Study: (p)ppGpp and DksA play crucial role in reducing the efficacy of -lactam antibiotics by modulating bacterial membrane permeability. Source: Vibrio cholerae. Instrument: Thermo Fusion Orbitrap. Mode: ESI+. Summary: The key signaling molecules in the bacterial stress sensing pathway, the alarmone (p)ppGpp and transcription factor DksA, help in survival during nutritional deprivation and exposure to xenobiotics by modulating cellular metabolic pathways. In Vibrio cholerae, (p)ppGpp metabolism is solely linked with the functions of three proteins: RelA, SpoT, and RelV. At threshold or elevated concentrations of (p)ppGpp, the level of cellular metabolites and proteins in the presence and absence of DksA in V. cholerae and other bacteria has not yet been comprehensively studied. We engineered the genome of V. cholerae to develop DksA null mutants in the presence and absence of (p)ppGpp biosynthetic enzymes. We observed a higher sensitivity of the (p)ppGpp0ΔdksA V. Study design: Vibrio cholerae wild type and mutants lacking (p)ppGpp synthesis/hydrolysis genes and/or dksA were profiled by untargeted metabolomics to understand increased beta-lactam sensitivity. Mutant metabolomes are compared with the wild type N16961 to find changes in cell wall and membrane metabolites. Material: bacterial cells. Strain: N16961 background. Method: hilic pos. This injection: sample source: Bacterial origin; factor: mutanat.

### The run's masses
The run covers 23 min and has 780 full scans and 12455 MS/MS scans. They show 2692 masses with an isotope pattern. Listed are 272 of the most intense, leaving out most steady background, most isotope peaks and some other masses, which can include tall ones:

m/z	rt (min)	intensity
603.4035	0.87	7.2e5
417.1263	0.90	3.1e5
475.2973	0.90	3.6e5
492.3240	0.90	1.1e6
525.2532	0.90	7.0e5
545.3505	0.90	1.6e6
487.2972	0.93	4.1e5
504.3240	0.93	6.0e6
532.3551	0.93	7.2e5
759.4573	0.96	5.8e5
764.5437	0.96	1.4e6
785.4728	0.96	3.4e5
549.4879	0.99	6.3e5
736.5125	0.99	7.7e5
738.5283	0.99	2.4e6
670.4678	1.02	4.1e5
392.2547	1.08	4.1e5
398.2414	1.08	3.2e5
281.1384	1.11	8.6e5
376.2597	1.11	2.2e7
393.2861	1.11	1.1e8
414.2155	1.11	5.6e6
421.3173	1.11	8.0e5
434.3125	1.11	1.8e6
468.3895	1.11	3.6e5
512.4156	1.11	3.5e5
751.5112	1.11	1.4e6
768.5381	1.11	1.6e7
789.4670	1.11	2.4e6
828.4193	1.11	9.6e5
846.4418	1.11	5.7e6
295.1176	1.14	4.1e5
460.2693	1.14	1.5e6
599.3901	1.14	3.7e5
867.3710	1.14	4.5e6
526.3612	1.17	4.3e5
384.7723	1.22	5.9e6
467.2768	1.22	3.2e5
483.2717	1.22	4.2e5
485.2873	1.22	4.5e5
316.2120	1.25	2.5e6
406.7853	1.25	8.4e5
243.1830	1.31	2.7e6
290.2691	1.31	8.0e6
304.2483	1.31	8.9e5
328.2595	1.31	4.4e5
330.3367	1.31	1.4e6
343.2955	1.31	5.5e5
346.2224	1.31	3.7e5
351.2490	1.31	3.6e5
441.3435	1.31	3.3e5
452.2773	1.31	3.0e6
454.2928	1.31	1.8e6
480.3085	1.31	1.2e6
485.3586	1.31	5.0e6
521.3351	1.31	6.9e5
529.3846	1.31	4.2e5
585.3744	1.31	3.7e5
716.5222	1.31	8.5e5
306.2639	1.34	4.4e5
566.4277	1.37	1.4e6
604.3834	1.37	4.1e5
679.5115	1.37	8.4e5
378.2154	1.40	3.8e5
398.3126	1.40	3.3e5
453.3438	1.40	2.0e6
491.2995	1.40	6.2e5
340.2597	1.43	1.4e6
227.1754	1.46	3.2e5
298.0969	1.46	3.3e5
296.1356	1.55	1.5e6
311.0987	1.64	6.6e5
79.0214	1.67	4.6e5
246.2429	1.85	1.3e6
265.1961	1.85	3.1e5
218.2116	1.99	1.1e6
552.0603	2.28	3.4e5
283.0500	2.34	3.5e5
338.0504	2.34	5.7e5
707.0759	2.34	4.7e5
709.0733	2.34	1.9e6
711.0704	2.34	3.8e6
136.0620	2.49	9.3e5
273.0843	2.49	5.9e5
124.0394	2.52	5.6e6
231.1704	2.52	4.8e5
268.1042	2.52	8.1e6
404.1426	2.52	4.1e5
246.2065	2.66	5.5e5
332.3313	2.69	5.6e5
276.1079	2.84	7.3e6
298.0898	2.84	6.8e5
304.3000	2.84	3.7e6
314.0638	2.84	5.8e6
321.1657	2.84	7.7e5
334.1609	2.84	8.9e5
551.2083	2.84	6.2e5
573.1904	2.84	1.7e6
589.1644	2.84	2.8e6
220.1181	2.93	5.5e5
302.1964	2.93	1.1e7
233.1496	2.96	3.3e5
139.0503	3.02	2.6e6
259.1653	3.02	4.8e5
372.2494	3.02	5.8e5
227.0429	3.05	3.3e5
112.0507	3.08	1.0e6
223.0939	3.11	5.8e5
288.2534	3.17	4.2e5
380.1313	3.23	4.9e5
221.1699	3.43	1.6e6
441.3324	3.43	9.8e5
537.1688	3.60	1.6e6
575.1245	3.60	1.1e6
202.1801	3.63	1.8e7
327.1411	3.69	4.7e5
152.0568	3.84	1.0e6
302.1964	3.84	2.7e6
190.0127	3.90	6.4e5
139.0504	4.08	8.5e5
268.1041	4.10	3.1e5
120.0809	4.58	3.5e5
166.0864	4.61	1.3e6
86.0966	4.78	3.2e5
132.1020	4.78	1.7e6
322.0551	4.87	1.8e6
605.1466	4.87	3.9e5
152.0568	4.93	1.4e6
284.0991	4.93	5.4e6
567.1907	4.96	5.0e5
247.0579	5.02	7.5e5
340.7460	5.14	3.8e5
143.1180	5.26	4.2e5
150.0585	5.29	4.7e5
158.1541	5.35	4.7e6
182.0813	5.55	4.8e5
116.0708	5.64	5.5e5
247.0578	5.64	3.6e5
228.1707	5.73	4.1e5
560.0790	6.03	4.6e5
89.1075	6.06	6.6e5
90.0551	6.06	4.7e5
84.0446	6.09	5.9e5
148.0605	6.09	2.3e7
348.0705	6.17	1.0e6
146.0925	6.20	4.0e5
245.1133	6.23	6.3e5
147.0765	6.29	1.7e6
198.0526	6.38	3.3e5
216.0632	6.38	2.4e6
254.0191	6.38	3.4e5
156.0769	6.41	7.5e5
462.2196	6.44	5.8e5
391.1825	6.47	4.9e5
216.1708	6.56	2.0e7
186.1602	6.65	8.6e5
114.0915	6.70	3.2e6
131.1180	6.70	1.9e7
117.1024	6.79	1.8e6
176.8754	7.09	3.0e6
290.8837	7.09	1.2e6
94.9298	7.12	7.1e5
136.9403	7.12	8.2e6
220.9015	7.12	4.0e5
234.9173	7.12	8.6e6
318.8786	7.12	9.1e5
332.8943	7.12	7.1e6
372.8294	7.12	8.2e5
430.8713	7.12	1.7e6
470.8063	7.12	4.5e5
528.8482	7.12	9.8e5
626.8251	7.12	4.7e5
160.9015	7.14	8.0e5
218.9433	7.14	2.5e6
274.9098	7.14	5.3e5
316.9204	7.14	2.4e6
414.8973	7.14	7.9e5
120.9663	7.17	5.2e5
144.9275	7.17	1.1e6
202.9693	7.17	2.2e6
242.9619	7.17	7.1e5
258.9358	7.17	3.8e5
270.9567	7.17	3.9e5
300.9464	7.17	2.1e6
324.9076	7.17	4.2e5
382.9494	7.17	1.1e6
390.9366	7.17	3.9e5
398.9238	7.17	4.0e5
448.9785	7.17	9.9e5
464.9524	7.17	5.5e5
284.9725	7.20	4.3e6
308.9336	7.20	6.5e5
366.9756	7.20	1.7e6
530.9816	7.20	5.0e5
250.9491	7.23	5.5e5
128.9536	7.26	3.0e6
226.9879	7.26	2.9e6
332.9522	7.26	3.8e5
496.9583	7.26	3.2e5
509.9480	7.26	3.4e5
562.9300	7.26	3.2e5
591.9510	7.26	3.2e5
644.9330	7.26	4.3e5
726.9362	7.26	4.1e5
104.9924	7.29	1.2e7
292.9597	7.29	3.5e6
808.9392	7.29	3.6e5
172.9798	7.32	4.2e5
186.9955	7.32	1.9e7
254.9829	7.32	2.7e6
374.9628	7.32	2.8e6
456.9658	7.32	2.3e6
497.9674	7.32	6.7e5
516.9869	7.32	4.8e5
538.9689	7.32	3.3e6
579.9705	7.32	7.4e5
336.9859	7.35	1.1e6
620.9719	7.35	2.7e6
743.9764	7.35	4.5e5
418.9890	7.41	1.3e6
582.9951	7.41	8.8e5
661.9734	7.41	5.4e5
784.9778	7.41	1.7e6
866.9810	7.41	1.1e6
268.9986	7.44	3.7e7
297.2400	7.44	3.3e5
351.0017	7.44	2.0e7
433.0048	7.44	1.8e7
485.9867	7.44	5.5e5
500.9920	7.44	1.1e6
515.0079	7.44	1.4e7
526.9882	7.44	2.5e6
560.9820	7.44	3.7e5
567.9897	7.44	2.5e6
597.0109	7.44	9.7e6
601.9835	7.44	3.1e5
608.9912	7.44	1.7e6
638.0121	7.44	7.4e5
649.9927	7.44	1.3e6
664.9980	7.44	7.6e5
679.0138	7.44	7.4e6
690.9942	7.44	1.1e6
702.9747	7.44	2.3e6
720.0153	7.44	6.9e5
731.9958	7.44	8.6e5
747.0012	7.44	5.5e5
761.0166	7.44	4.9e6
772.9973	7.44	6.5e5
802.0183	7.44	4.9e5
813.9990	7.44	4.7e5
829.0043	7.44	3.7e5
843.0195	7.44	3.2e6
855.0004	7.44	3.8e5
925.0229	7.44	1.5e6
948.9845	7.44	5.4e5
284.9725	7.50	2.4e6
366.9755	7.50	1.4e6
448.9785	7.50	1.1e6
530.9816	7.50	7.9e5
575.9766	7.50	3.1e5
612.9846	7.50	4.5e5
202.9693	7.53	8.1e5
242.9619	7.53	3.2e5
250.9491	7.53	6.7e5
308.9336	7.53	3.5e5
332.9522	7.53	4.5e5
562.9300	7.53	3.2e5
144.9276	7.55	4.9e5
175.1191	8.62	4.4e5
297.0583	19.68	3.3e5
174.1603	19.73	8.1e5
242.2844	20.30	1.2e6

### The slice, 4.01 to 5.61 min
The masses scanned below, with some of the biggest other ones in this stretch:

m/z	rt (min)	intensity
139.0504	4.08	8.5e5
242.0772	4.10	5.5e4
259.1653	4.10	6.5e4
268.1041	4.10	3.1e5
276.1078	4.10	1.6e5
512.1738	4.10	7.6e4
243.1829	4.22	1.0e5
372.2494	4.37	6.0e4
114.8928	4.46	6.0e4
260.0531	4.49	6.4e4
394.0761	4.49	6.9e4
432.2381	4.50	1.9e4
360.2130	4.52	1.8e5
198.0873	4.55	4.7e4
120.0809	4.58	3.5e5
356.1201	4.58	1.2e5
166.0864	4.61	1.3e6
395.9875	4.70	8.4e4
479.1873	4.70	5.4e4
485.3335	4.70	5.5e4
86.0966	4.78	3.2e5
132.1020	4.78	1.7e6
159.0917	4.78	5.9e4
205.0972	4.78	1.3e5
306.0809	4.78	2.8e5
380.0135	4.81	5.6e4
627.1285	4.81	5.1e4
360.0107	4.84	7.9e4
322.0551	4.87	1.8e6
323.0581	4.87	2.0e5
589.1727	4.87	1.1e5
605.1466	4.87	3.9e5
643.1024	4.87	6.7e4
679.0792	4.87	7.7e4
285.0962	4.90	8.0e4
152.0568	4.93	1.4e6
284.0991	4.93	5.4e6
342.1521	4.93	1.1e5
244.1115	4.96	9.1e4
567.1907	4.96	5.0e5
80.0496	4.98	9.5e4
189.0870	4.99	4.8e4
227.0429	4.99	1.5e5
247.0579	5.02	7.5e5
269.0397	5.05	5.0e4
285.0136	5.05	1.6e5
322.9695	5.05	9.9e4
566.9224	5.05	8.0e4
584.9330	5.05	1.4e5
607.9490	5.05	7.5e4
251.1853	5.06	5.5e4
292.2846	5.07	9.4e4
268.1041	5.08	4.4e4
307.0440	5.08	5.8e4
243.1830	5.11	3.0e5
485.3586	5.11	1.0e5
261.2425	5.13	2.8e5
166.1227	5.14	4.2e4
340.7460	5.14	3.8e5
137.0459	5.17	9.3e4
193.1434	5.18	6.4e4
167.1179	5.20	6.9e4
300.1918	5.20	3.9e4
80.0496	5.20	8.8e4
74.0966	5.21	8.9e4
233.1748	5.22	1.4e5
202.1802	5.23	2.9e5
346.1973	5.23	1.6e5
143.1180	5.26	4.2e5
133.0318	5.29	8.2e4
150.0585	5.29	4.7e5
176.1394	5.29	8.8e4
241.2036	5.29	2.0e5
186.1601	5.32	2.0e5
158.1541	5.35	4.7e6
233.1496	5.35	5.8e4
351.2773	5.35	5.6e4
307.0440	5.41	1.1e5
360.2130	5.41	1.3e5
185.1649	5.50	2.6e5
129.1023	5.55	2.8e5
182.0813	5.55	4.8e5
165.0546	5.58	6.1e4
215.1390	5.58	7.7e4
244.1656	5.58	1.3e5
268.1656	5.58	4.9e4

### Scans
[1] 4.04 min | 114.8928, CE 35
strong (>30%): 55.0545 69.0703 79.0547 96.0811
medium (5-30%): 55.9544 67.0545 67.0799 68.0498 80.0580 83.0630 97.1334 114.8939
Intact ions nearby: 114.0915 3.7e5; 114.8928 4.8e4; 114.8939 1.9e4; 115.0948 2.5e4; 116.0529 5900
Formula: undetermined. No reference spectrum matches. The spectrum may be mixed.

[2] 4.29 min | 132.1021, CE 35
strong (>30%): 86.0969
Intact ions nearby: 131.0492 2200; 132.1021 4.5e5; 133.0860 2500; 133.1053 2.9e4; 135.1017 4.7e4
Ion C6H14NO2+, likely [M+H]+ of C6H13NO2; structure open. Likely class: Carboxylic acids and derivatives.
Possible structures for C6H13NO2 [M+H]+ (probability): 0.31 Leucine, CC(C)CC(N)C(=O)O; 0.08 Isoleucine, CCC(C)C(N)C(=O)O; 0.05 Norleucine, CCCCC(N)C(=O)O; 0.56 not listed
Fragment ions: 86.0969 C5H12N+ (CH2O2 lost)

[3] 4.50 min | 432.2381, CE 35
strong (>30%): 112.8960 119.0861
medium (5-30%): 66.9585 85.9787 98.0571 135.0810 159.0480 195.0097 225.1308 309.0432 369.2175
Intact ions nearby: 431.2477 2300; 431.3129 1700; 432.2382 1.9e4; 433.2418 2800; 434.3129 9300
Tentative composition C24H34NO6+. Another ion of the same compound would help confirm this.

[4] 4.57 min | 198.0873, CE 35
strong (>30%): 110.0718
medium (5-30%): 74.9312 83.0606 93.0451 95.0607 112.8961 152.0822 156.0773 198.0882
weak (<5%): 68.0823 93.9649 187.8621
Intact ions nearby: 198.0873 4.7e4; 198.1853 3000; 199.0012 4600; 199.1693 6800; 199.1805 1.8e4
C8H11N3O3, seen as [M+H]+. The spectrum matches N-Acetylhistidine, CC(=O)NC(Cc1c[nH]cn1)C(=O)O (MSI level 2). Class: Carboxylic acids and derivatives.
Fragment ions: 83.0606 C4H7N2+ from *Cc1c[nH]cn1; 93.0451 C5H5N2+; 95.0607 C5H7N2+; 110.0718 C5H8N3+ histidine immonium; 152.0822 C7H10N3O+ (CH2O2 lost); 156.0773 C6H10N3O2+ (C2H2O lost); 198.0882 precursor

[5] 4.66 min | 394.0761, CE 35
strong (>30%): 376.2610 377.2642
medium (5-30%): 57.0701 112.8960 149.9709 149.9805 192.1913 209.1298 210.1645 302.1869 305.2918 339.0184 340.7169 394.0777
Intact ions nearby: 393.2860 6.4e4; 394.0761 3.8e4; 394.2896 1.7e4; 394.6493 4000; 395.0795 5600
The ion is C13H17KN5O7+. Another ion of the same compound would help confirm this. Much of the strong signal is not assigned to this ion.

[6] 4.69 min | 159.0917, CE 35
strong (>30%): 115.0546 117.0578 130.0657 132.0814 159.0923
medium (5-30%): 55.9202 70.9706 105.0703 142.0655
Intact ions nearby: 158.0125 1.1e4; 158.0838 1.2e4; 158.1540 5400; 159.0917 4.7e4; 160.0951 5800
Ion C10H11N2+, likely [M+H]+ of C10H10N2; structure open. Likely class: Indoles and derivatives.
Possible structures for C10H10N2 [M+H]+ (probability): 0.39 1,2,3,4-tetrahydropyrrolo[2,3-b]indole, c1ccc2c3c([nH]c2c1)NCC3; 0.10 3-(aziridin-2-yl)-1H-indole, c1ccc2c(C3CN3)c[nH]c2c1; 0.06 2-(1H-indol-3-yl)ethanimine, N=CCc1c[nH]c2ccccc12; 0.45 not listed
Fragment ions: 105.0703 C8H9+ (C2H2N2 lost); 115.0546 C9H7+ (CH4N2 lost); 117.0578 C8H7N+•; 130.0657 C9H8N+ (CH3N lost); 132.0814 C9H10N+ (HCN lost); 142.0655 C10H8N+ (NH3 lost); 159.0923 precursor

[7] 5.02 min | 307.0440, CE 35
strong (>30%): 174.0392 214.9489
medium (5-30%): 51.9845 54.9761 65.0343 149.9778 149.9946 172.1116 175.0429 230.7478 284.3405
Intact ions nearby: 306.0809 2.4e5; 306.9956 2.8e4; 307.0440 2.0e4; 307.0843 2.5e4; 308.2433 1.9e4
Tentative composition C10H12KN4O5+. Another ion of the same compound would help confirm this. The spectrum may be mixed.

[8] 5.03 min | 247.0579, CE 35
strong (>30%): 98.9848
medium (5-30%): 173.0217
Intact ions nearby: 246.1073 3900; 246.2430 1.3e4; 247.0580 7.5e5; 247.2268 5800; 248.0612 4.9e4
Likely glycero-3-phospho-(1'-glycerol), O=P(O)(OCC(O)CO)OCC(O)CO (C6H15O8P, [M+H]+).
Possible structures for C6H15O8P [M+H]+ (probability): 0.72 glycero-3-phospho-(1'-glycerol), O=P(O)(OCC(O)CO)OCC(O)CO; 0.04 O=P(O)(OCC(O)CO)OC(CO)CO; 0.24 not listed
Fragment ions: 98.9848 H4O4P+; 173.0217 C3H10O6P+ (C3H6O2 lost)

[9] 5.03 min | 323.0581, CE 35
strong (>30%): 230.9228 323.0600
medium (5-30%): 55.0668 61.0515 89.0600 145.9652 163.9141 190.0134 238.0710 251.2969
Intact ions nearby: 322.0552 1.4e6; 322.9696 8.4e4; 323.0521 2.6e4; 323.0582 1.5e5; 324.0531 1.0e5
Reads as inorganic or metal-containing ion. This scan alone may not settle the call.

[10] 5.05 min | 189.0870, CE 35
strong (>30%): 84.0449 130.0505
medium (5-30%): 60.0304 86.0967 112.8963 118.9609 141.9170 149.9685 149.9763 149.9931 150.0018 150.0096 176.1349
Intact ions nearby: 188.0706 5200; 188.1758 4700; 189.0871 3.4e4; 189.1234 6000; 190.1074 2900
Tentatively Aceglutamide, CC(=O)NC(CCC(N)=O)C(=O)O (C7H12N2O4, [M+H]+). Likely class: Carboxylic acids and derivatives. This scan alone may not settle the call.
Possible structures for C7H12N2O4 [M+H]+ (probability): 0.63 Aceglutamide, CC(=O)NC(CCC(N)=O)C(=O)O; 0.37 not listed
Fragment ions: 84.0449 C4H6NO+; 86.0967 C5H12N+; 130.0505 C5H8NO3+ (C2H5NO lost)

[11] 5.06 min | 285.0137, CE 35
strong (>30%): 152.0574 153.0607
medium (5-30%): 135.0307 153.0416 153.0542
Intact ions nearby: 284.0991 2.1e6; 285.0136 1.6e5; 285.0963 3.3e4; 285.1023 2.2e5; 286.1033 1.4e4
Comes out with scan 8, and together they fit one molecule, C6H15O8P, as [M+H]+ there and [M+K]+ here. That would make the ion C6H15KO8P+.

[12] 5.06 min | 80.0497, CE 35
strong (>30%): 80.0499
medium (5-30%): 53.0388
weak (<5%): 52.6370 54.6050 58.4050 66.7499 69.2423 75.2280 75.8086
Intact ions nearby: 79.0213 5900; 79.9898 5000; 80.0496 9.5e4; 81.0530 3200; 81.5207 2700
The ion is C5H6N+. This scan alone may not settle the call.

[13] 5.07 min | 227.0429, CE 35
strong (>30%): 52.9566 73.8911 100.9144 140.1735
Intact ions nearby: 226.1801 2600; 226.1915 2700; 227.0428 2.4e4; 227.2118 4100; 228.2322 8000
Appears at about the same time as scan 10, and the two masses fit one molecule, C7H12N2O4, as [M+H]+ there and [M+K]+ here. Without that clue: Reads as inorganic or metal-containing ion.

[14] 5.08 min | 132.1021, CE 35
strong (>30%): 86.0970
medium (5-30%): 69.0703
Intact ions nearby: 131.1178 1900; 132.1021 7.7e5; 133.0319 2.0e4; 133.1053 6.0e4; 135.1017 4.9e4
Ion C6H14NO2+, likely [M+H]+ of C6H13NO2; structure open. Likely class: Carboxylic acids and derivatives.
Possible structures for C6H13NO2 [M+H]+ (probability): 0.48 Isoleucine, CCC(C)C(N)C(=O)O; 0.11 Leucine, CC(C)CC(N)C(=O)O; 0.07 2-hydroxy-3-methylpentanamide, CCC(C)C(O)C(N)=O; 0.34 not listed
Fragment ions: 69.0703 C5H9+ (CH5NO2 lost); 86.0970 C5H12N+ (CH2O2 lost)

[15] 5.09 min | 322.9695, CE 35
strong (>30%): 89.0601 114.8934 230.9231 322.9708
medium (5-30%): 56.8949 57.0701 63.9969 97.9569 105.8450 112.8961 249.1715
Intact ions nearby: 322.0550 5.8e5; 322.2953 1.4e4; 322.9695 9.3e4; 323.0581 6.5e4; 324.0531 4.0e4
Reads as inorganic or metal-containing ion. The spectrum may be mixed.

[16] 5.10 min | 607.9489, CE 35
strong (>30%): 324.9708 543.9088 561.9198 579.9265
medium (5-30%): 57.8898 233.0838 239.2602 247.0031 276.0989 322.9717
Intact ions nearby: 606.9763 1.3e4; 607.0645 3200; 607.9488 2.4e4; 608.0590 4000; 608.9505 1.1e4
Reads as inorganic or metal-containing ion.

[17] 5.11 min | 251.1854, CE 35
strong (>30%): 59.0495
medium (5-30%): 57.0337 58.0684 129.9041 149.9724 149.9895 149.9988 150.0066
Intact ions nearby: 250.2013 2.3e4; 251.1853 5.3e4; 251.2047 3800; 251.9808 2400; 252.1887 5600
Tentatively Tetrapropylene glycol, CC(O)COC(C)COC(C)COC(C)CO (C12H26O5, [M+H]+). This scan alone may not settle the call.
Possible structures for C12H26O5 [M+H]+ (probability): 0.66 Tetrapropylene glycol, CC(O)COC(C)COC(C)COC(C)CO; 0.05 CC(O)COC(C)COCC(C)OCC(C)O; 0.29 not listed
Fragment ions: 57.0337 C3H5O+; 59.0495 C3H7O+

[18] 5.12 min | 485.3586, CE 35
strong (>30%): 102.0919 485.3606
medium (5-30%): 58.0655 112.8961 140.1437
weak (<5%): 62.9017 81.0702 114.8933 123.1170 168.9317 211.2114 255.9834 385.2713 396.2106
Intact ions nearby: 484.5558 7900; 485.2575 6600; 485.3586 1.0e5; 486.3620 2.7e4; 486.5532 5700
Tentative composition C26H49N2O6+.
Possible structures for C26H48N2O6 [M+H]+ (probability): 0.17 CC1(C)CC(OC(=O)CCC(=O)OC2CC(C)(C)N(CCO)C(C)(C)C2)CC(C)(C)N1CCO; 0.07 CCON1C(C)(C)CC(OC(=O)CCC(=O)OC2CC(C)(C)N(OCC)C(C)(C)C2)CC1(C)C; 0.07 CC(O)N1C(C)(C)CC(OC(=O)CCC(=O)OC2CC(C)(C)N(C(C)O)C(C)(C)C2)CC1(C)C; 0.05 CC1(C)CC(C(CC(=O)O)(C(=O)O)C2CC(C)(C)N(CCO)C(C)(C)C2)CC(C)(C)N1CCO; 0.64 not listed
Fragment ions: 58.0655 C3H8N+; 81.0702 C6H9+; 102.0919 C5H12NO+; 123.1170 C9H15+; 140.1437 C9H18N+; 385.2713 C20H37N2O5+; 485.3606 precursor

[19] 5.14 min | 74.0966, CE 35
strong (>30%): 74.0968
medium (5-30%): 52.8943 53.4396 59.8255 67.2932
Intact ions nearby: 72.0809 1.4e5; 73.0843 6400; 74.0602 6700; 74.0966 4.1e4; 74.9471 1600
Tentative composition C4H12N+. This scan alone may not settle the call.

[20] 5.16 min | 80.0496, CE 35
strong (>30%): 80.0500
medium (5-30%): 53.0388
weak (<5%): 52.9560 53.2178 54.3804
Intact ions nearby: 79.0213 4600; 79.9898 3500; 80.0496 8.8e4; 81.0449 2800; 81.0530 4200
The ion is C5H6N+. This scan alone may not settle the call.
Fragment ions: 53.0388 C4H5+ (HCN lost); 80.0500 precursor

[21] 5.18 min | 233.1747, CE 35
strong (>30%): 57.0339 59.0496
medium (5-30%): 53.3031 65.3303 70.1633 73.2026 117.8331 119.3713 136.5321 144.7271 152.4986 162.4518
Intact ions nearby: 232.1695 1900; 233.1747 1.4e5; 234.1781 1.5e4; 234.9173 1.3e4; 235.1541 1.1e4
The ion is C12H25O4+.
Fragment ions: 57.0339 C3H5O+; 59.0496 C3H7O+

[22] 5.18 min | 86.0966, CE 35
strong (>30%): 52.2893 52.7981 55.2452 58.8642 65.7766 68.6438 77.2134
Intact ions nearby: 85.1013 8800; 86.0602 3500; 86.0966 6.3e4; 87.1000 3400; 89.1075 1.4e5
This mass peaks at the same time as that of scan 2, whose fragments include this mass, so it may be a piece formed before the scan. From this scan alone: Tentative composition C5H12N+. This scan alone may not settle the call. Much of the strong signal is not assigned to this ion.

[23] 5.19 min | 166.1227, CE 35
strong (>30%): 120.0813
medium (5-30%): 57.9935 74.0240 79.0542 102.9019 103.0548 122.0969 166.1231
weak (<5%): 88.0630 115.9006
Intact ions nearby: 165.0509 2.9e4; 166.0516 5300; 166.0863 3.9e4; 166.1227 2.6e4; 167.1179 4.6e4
The ion is C10H16NO+.
Fragment ions: 79.0542 C6H7+ (C4H9NO lost); 103.0548 C8H7+; 120.0813 C8H10N+ (C2H6O lost); 122.0969 C8H12N+ (C2H4O lost); 166.1231 precursor

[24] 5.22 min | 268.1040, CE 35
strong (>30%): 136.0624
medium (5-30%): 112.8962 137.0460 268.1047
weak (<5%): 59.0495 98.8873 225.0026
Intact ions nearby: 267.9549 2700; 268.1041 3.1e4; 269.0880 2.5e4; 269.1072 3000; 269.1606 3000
Ion C10H14N5O4+, likely [M+H]+ of C10H13N5O4; structure open. Likely class: Purine nucleosides.
Possible structures for C10H13N5O4 [M+H]+ (probability): 0.37 Adenosine, Nc1ncnc2c1ncn2C1OC(CO)C(O)C1O; 0.06 2-(6-aminopurin-9-yl)-5-methoxyoxolane-3,4-diol, COC1OC(n2cnc3c(N)ncnc32)C(O)C1O; 0.05 2-(hydroxymethyl)-5-(2-imino-1H-purin-9-yl)oxolane-3,4-diol, N=c1nc2c(c[nH]1)ncn2C1OC(CO)C(O)C1O; 0.52 not listed
Fragment ions: 59.0495 C3H7O+; 136.0624 C5H6N5+; 137.0460 C5H5N4O+; 268.1047 precursor

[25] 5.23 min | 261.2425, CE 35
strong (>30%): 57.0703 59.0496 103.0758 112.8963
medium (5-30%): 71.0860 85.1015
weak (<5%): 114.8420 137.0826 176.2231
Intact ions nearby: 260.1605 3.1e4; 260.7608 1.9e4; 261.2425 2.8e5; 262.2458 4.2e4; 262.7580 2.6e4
Ion C15H33O3+, likely [M+H]+ of C15H32O3; structure open. Likely class: Organooxygen compounds.
Possible structures for C15H32O3 [M+H]+ (probability): 0.45 1-[2-(2-methoxyethoxy)ethoxy]decane, CCCCCCCCCCOCCOCCOC; 0.55 not listed
Fragment ions: 57.0703 C4H9+; 59.0496 C3H7O+; 71.0860 C5H11+; 85.1015 C6H13+; 103.0758 C5H11O2+

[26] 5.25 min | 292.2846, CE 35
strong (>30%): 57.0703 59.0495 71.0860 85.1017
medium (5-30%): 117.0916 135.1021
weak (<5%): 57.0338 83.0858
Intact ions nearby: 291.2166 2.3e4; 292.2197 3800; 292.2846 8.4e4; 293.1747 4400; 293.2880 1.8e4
Ion C16H38NO3+, likely [M+NH4]+ of C16H34O3; structure open.
Fragment ions: 57.0703 C4H9+; 59.0495 C3H7O+; 71.0860 C5H11+; 85.1017 C6H13+; 117.0916 C6H13O2+; 135.1021 C6H15O3+

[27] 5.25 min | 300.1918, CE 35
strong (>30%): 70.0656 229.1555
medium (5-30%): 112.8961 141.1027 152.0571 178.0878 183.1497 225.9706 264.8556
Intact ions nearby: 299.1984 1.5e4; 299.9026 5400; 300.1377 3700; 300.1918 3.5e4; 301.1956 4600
Ion C14H26N3O4+, likely [M+H]+ of C14H25N3O4; structure open.
Possible structures for C14H25N3O4 [M+H]+ (probability): 0.10 Ala-Pro-Ile, CCC(C)C(NC(=O)C1CCCN1C(=O)C(C)N)C(=O)O; 0.04 Ala-Pro-Leu, CC(C)CC(NC(=O)C1CCCN1C(=O)C(C)N)C(=O)O; 0.86 not listed
Fragment ions: 70.0656 C4H8N+; 141.1027 C7H13N2O+; 183.1497 C10H19N2O+; 229.1555 C11H21N2O3+ (C3H5NO lost)

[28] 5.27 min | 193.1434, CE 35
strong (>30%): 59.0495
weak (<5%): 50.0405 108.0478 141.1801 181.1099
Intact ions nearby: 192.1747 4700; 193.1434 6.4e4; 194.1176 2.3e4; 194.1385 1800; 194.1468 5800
The ion is C9H21O4+.
Fragment ions: 59.0495 C3H7O+

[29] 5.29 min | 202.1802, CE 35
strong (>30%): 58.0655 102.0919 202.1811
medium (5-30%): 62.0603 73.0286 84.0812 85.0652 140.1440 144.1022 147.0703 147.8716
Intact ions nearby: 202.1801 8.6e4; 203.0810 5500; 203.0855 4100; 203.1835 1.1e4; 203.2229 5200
Ion C11H24NO2+, likely [M+H]+ of C11H23NO2; structure open.
Possible structures for C11H23NO2 [M+H]+ (probability): 0.36 4-Hydroxy-1-(2-hydroxyethyl)-2,2,6,6-tetramethylpiperidine, CC1(C)CC(O)CC(C)(C)N1CCO; 0.27 1-(1-hydroxyethyl)-2,2,6,6-tetramethylpiperidin-4-ol, CC(O)N1C(C)(C)CC(O)CC1(C)C; 0.37 not listed
Fragment ions: 58.0655 C3H8N+; 62.0603 C2H8NO+; 73.0286 C3H5O2+; 84.0812 C5H10N+; 85.0652 C5H9O+; 102.0919 C5H12NO+; 140.1440 C9H18N+ (C2H6O2 lost); 144.1022 C7H14NO2+ (C4H10 lost); 202.1811 precursor

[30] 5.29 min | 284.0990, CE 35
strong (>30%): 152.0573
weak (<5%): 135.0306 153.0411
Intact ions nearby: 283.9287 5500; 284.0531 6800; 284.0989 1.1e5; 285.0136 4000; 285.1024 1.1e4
Ion C10H14N5O5+, likely [M+H]+ of C10H13N5O5; structure open. Likely class: Purine nucleosides.
Possible structures for C10H13N5O5 [M+H]+ (probability): 0.43 Guanosine, Nc1nc2c(ncn2C2OC(CO)C(O)C2O)c(=O)[nH]1; 0.57 not listed
Fragment ions: 135.0306 C5H3N4O+; 152.0573 C5H6N5O+

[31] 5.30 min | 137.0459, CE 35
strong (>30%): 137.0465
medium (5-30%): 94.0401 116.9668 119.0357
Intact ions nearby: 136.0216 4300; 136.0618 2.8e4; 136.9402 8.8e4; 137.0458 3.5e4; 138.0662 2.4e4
Ion C5H5N4O+, likely [M+H]+ of C5H4N4O; structure open. The spectrum may be mixed.
Possible structures for C5H4N4O [M+H]+ (probability): 0.41 2-Hydroxypurine, O=c1ncc2[nH]cnc2[nH]1; 0.08 Hypoxanthine, Oc1ncnc2nc[nH]c12; 0.03 N-(5-cyano-1H-imidazol-4-yl)formamide, N#Cc1[nH]cnc1NC=O (in silico); 0.48 not listed
Fragment ions: 94.0401 C4H4N3+ (HNCO lost); 119.0357 C5H3N4+ (H2O lost); 137.0465 precursor

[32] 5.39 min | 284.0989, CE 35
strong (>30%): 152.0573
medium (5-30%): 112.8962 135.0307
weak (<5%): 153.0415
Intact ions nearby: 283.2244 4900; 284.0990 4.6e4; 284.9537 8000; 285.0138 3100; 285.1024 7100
Ion C10H14N5O5+, likely [M+H]+ of C10H13N5O5; structure open. Likely class: Purine nucleosides.
Possible structures for C10H13N5O5 [M+H]+ (probability): 0.43 Guanosine, Nc1nc2c(ncn2C2OC(CO)C(O)C2O)c(=O)[nH]1; 0.57 not listed
Fragment ions: 135.0307 C5H3N4O+; 152.0573 C5H6N5O+

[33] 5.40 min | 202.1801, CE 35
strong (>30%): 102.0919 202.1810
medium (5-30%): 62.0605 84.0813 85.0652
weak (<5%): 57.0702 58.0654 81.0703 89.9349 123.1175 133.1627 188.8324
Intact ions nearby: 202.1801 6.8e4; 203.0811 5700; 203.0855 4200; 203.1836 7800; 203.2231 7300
Neutral formula C11H23NO2 ([M+H]+); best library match 4-Hydroxy-1-(2-hydroxyethyl)-2,2,6,6-tetramethylpiperidine, SMILES CC1(C)CC(O)CC(C)(C)N1CCO. No standard was run, so an isomer is possible.
Fragment ions: 57.0702 C4H9+; 58.0654 C3H8N+; 62.0605 C2H8NO+; 81.0703 C6H9+; 84.0813 C5H10N+ tetrahydropyridinium (piperidine type); 85.0652 C5H9O+; 102.0919 C5H12NO+; 123.1175 C9H15+; 202.1810 precursor

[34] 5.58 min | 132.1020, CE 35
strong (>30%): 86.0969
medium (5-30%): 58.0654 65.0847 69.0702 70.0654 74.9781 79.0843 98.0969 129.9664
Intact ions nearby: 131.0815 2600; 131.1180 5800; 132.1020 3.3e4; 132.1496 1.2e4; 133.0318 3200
Ion C6H14NO2+, likely [M+H]+ of C6H13NO2; structure open. Likely class: Carboxylic acids and derivatives.
Possible structures for C6H13NO2 [M+H]+ (probability): 0.35 Isoleucine, CCC(C)C(N)C(=O)O; 0.65 not listed
Fragment ions: 58.0654 C3H8N+ (C3H6O2 lost); 69.0702 C5H9+ (CH5NO2 lost); 70.0654 C4H8N+ (C2H6O2 lost); 86.0969 C5H12N+ (CH2O2 lost)

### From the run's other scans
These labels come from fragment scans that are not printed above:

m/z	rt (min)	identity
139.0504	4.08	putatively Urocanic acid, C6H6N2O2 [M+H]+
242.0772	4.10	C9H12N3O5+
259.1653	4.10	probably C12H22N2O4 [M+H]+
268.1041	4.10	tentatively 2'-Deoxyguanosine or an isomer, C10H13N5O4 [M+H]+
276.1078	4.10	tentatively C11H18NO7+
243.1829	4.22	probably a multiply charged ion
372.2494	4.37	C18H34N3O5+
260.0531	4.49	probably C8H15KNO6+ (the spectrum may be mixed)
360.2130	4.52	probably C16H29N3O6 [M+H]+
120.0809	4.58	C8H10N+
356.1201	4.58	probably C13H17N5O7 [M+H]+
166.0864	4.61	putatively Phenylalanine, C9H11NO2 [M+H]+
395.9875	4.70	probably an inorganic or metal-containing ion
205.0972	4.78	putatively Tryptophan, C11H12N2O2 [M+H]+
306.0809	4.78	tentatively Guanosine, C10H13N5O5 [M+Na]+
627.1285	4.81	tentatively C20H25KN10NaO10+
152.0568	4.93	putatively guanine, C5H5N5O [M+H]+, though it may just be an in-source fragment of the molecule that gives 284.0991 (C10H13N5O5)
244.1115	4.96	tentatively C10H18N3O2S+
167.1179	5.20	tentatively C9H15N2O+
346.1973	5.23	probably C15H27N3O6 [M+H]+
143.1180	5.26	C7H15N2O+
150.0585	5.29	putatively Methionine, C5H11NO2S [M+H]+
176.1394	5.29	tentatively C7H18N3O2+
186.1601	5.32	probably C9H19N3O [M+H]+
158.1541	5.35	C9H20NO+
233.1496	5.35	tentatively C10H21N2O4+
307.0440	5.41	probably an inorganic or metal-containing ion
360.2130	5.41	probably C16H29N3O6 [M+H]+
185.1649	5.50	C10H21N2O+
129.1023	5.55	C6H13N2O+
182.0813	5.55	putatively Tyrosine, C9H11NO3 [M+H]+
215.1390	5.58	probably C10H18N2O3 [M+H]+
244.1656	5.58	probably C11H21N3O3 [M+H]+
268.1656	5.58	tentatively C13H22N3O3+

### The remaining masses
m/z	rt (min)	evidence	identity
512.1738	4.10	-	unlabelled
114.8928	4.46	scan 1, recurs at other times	unlabelled (perhaps background, or a peak's tail)
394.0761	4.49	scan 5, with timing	probably [M+K]+ of the molecule that gives 356.1201 (C13H17N5O7)
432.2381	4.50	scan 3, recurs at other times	tentatively C24H34NO6+ (perhaps background, or a peak's tail)
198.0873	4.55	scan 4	putatively N-Acetylhistidine, C8H11N3O3 [M+H]+
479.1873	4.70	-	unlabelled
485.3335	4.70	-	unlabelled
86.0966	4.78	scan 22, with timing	C5H12N+, probably an in-source fragment of the molecule that gives 132.1020 (C6H13NO2)
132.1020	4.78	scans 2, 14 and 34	probably C6H13NO2 [M+H]+
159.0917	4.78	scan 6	probably C10H10N2 [M+H]+
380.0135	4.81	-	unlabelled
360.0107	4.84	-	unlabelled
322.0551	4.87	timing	probably [M+K]+ of the molecule that gives 306.0809 (tentatively Guanosine)
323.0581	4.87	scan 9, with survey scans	probably an isotope peak of 322.0551
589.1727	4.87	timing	probably [2M+Na]+ of the molecule that gives 306.0809 (tentatively Guanosine)
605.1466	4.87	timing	probably [2M+K]+ of the molecule that gives 306.0809 (tentatively Guanosine)
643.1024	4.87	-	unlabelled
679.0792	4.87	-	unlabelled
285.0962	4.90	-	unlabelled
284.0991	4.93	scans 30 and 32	probably C10H13N5O5 [M+H]+
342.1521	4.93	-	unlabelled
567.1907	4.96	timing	probably [2M+H]+ of the molecule that gives 284.0991 (C10H13N5O5)
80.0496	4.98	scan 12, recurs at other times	probably C5H6N+ (perhaps background, or a peak's tail)
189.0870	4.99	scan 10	tentatively Aceglutamide, C7H12N2O4 [M+H]+
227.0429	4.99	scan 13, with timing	probably [M+K]+ of the molecule that gives 189.0870 (tentatively Aceglutamide)
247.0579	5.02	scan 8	likely glycero-3-phospho-(1'-glycerol), C6H15O8P [M+H]+
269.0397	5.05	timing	probably [M+Na]+ of the molecule that gives 247.0579 (likely glycero-3-phospho-(1'-glycerol))
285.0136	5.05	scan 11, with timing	probably [M+K]+ of the molecule that gives 247.0579 (likely glycero-3-phospho-(1'-glycerol))
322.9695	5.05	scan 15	probably an inorganic or metal-containing ion
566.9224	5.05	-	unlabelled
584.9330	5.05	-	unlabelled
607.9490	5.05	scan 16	probably an inorganic or metal-containing ion
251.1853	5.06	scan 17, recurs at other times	tentatively Tetrapropylene glycol, C12H26O5 [M+H]+, usually a lab contaminant (perhaps background, or a peak's tail)
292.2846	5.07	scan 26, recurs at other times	probably C16H34O3 [M+NH4]+ (perhaps background, or a peak's tail)
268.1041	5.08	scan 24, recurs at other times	probably C10H13N5O4 [M+H]+ (perhaps background, or a peak's tail)
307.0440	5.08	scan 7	tentatively C10H12KN4O5+ (the spectrum may be mixed)
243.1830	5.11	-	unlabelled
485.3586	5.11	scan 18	tentatively C26H49N2O6+
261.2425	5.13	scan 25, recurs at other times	probably C15H32O3 [M+H]+ (perhaps background, or a peak's tail)
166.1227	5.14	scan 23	C10H16NO+
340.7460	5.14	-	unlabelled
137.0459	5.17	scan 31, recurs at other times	probably C5H4N4O [M+H]+ (the spectrum may be mixed) (perhaps background, or a peak's tail)
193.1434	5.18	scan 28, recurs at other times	C9H21O4+ (perhaps background, or a peak's tail)
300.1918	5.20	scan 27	probably C14H25N3O4 [M+H]+
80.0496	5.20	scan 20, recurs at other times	probably C5H6N+ (perhaps background, or a peak's tail)
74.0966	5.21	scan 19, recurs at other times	tentatively C4H12N+ (perhaps background, or a peak's tail)
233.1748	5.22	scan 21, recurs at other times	C12H25O4+ (perhaps background, or a peak's tail)
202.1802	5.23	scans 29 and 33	putatively 4-Hydroxy-1-(2-hydroxyethyl)-2,2,6,6-tetramethylpiperidine, C11H23NO2 [M+H]+, usually a lab contaminant
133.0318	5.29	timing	probably [M+H-NH3]+ of the molecule that gives 150.0585 (putatively Methionine)
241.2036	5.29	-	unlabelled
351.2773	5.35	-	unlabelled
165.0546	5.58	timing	probably [M+H-NH3]+ of the molecule that gives 182.0813 (putatively Tyrosine)

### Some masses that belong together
- At 4.58 min, 2 masses probably come from one molecule, C13H17N5O7: 356.1201 [M+H]+ and 394.0761 [M+K]+.
- At 4.78 min, 4 masses probably come from one molecule, tentatively Guanosine (C10H13N5O5): 306.0809 [M+Na]+, 322.0551 [M+K]+, 589.1727 [2M+Na]+ and 605.1466 [2M+K]+.
- At 4.78 min, 2 masses probably come from one molecule, C6H13NO2: 132.1020 [M+H]+ and 86.0966 fragment.
- At 4.93 min, 2 masses probably come from one molecule, C10H13N5O5: 284.0991 [M+H]+ and 567.1907 [2M+H]+.
- At 4.99 min, 2 masses probably come from one molecule, tentatively Aceglutamide (C7H12N2O4): 189.0870 [M+H]+ and 227.0429 [M+K]+.
- At 5.02 min, 3 masses probably come from one molecule, likely glycero-3-phospho-(1'-glycerol) (C6H15O8P): 247.0579 [M+H]+, 269.0397 [M+Na]+ and 285.0136 [M+K]+.
- At 5.29 min, 2 masses probably come from one molecule, putatively Methionine (C5H11NO2S): 150.0585 [M+H]+ and 133.0318 [M+H-NH3]+.
- At 5.55 min, 2 masses probably come from one molecule, putatively Tyrosine (C9H11NO3): 182.0813 [M+H]+ and 165.0546 [M+H-NH3]+.